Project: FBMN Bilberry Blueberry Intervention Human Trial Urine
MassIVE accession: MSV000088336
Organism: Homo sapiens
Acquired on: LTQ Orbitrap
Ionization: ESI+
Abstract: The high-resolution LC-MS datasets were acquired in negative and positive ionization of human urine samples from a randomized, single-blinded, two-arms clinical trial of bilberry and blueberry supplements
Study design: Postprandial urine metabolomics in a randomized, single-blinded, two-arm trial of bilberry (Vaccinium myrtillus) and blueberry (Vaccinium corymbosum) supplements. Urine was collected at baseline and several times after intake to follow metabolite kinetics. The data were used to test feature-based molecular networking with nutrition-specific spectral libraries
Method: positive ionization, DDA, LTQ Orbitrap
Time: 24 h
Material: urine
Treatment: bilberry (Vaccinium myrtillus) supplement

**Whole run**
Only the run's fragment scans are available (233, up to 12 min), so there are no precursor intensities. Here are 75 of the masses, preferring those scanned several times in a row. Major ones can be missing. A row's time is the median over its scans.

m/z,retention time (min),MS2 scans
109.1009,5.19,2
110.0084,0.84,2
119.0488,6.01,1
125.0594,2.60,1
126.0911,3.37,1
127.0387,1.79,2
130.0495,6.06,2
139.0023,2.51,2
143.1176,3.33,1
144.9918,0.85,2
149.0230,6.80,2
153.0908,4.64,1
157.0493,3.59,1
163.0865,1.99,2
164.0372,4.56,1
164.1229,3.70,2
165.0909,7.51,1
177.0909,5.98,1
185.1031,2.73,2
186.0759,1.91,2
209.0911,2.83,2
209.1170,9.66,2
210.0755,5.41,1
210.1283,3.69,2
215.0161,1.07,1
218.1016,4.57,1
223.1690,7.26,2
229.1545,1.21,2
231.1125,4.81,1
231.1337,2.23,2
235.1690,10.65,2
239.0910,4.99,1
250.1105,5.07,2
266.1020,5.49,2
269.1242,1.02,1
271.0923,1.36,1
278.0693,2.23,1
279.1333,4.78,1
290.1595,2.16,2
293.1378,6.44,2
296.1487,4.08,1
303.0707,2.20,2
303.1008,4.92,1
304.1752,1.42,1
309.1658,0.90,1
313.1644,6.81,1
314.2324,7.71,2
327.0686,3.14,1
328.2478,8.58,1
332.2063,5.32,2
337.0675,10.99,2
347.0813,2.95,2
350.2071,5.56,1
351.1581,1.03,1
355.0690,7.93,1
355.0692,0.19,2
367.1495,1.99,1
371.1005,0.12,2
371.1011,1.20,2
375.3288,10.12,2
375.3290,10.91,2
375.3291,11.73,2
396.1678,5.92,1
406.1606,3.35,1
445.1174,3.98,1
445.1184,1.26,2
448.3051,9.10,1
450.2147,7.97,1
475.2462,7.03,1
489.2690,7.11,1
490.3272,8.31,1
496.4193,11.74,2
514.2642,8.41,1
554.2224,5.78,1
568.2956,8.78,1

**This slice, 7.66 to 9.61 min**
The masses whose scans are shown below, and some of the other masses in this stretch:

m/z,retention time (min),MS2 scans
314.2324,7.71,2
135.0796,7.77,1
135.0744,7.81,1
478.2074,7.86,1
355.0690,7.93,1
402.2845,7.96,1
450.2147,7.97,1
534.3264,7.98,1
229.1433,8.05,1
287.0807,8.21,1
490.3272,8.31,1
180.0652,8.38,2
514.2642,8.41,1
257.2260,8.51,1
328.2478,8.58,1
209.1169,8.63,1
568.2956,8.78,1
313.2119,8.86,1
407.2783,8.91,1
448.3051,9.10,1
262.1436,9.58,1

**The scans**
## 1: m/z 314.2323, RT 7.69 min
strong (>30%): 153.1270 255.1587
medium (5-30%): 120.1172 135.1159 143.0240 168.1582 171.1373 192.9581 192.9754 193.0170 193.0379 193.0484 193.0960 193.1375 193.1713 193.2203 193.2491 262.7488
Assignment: Ion formula C17H32NO4+; adduct and structure open. (p = 0.99). Class: Fatty Acyls.
Fragment ions:
- 255.1587: C14H23O4+ loss of C3H9N
- 171.1373: C10H19O2+
- 153.1270: C10H17O+
- 135.1159: C10H15+

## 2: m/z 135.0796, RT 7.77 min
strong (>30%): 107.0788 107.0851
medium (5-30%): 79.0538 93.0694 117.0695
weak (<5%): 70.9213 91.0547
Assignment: Ion C9H11O+, likely [M+H]+ of C9H10O; structure open. Some main peaks are unassigned, so the spectrum may be mixed.

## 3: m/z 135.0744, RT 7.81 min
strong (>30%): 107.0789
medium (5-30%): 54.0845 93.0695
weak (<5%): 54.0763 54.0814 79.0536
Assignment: Mass differences fit CO to 107.0789. No formula scored well. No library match.

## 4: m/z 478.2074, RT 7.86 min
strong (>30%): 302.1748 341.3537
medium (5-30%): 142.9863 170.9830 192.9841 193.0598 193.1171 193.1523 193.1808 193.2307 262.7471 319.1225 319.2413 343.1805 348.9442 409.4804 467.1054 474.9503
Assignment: Tentative composition C24H32NO9+. This scan alone may not settle the call.

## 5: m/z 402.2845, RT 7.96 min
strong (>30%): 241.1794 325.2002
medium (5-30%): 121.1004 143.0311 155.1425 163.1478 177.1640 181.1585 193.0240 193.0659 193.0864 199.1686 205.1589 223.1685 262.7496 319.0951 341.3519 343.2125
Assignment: Ion formula C21H40NO6+; adduct and structure open. (p = 1.00).
Fragment ions:
- 325.2002: C18H29O5+
- 241.1794: C14H25O3+
- 223.1685: C14H23O2+
- 205.1589: C14H21O+
- 199.1686: C12H23O2+
- 193.0864: C11H13O3+
- 181.1585: C12H21O+
- 177.1640: C13H21+
- 163.1478: C12H19+
- 155.1425: C10H19O+
- 121.1004: C9H13+

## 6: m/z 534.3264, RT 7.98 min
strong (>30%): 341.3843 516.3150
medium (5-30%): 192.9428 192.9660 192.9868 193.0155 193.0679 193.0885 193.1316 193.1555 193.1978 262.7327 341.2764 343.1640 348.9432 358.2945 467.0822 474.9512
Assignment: Tentative composition C26H48NO10+. This scan alone may not settle the call. (p = 0.71).
Fragment ions:
- 516.3150: C26H46NO9+ loss of H2O
- 358.2945: C20H40NO4+
- 193.0885: C14H11N+•

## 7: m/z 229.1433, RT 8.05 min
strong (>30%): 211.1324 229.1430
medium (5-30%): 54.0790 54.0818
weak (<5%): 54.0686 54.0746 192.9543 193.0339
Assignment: Tentative composition C12H21O4+. (p = 0.83).
Fragment ions:
- 229.1430: C12H21O4+ precursor
- 211.1324: C12H19O3+ loss of H2O

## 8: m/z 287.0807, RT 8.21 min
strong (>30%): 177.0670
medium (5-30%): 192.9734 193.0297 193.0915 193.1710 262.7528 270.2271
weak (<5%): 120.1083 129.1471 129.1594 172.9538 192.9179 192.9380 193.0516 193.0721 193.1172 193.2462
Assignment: Tentative composition C9H21O6P2+. This scan alone may not settle the call. (p = 0.70).
Possible structures for C9H20O6P2 [M+H]+ (probability):
- CCC1(COP(C)(=O)OC)COP(C)(=O)OC1 (0.25)
- none of these (0.75)
Fragment ions:
- 177.0670: C7H14O3P+

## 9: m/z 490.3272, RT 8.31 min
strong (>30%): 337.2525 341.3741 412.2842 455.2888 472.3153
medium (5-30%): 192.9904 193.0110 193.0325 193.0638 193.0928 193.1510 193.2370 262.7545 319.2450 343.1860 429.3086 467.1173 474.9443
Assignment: Ion C27H44N3O5+, likely [M+H]+ of C27H43N3O5; structure open. (p = 0.73).
Fragment ions:
- 472.3153: C27H42N3O4+ loss of H2O
- 455.2888: C27H39N2O4+ loss of H2O + NH3
- 429.3086: C26H41N2O3+ loss of CH3NO2
- 412.2842: C26H38NO3+ loss of CH6N2O2
- 337.2525: C24H33O+
- 193.0638: C14H9O+

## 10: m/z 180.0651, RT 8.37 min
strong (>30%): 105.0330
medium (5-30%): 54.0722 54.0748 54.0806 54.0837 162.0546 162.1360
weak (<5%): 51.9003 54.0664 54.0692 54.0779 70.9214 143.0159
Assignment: [M+H]+ of C9H9NO3, probably Hippuric acid, O=C(O)CNC(=O)c1ccccc1. This scan alone may not settle the call. (p = 0.74).
Possible structures for C9H9NO3 [M+H]+ (probability):
- Hippuric acid, O=C(O)CNC(=O)c1ccccc1 (0.74)
- none of these (0.26)
Fragment ions:
- 162.0546: C9H8NO2+ loss of H2O
- 105.0330: C7H5O+ benzoyl

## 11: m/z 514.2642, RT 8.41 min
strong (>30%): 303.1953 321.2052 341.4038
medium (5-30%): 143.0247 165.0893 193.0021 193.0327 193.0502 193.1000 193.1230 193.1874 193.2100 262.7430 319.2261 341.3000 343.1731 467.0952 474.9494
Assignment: Ion C25H40NO10+, likely [M+NH4]+ of C25H36O10; structure open. (p = 0.80).
Fragment ions:
- 343.1731: C17H27O7+
- 321.2052: C19H29O4+
- 319.2261: C20H31O3+
- 303.1953: C19H27O3+
- 193.1000: C15H13+

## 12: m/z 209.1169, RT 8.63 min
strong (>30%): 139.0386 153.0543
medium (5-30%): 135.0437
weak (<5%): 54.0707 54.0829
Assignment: Ion formula C12H17O3+; adduct and structure open. (p = 1.00).
Fragment ions:
- 153.0543: C8H9O3+ loss of C4H8
- 139.0386: C7H7O3+ loss of C5H10
- 135.0437: C8H7O2+ loss of C4H10O

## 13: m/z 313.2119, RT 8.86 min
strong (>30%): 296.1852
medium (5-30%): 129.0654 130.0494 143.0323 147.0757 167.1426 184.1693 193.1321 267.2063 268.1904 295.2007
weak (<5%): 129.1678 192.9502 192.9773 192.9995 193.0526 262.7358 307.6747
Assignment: Ion C16H29N2O4+, likely [M+H]+ of C16H28N2O4; structure open. (p = 0.76). Class: Carboxylic acids and derivatives.
Fragment ions:
- 296.1852: C16H26NO4+ loss of NH3
- 295.2007: C16H27N2O3+ loss of H2O
- 268.1904: C15H26NO3+ loss of CH3NO
- 267.2063: C15H27N2O2+ loss of CH2O2
- 193.1321: C11H17N2O+
- 184.1693: C11H22NO+
- 167.1426: C11H19O+
- 147.0757: C5H11N2O3+
- 130.0494: C5H8NO3+
- 129.0654: C5H9N2O2+

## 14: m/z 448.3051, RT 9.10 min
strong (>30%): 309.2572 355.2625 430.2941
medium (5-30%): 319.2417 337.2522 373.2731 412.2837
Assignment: Ion formula C26H42NO5+; adduct and structure open. (p = 1.00).
Fragment ions:
- 430.2941: C26H40NO4+ loss of H2O
- 412.2837: C26H38NO3+ loss of 2 H2O
- 373.2731: C24H37O3+ loss of C2H5NO2
- 355.2625: C24H35O2+ loss of C2H7NO3
- 337.2522: C24H33O+
- 319.2417: C24H31+
- 309.2572: C23H33+

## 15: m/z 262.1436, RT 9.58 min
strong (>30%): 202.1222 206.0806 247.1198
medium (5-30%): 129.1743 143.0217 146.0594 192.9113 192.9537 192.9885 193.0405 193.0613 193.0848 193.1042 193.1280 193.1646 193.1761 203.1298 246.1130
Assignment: Ion C15H20NO3+, likely [M+H]+ of C15H19NO3; structure open. (p = 0.81).
Fragment ions:
- 247.1198: C14H17NO3+•
- 206.0806: C11H12NO3+ loss of C4H8
- 203.1298: C13H17NO+•
- 202.1222: C13H16NO+ loss of C2H4O2
- 193.0848: C11H13O3+ loss of C4H7N
- 146.0594: C9H8NO+

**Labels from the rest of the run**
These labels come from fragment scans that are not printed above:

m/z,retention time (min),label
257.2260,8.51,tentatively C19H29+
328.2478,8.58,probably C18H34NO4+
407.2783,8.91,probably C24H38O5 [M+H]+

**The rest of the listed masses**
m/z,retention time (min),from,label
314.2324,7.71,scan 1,C17H32NO4+
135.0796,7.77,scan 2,probably C9H10O [M+H]+ (the spectrum may be mixed)
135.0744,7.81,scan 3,unknown
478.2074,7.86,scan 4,tentatively C24H32NO9+
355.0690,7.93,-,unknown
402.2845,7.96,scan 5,C21H40NO6+
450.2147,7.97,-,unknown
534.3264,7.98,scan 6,tentatively C26H48NO10+
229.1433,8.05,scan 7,tentatively C12H21O4+
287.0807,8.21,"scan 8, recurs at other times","tentatively C9H21O6P2+ (perhaps background, or a peak's tail)"
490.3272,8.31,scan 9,probably C27H43N3O5 [M+H]+
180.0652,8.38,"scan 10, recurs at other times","likely Hippuric acid, C9H9NO3 [M+H]+ (perhaps background, or a peak's tail)"
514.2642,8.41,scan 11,probably C25H36O10 [M+NH4]+
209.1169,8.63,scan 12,C12H17O3+
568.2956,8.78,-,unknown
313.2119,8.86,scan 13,probably C16H28N2O4 [M+H]+
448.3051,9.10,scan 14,C26H42NO5+
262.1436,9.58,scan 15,probably C15H19NO3 [M+H]+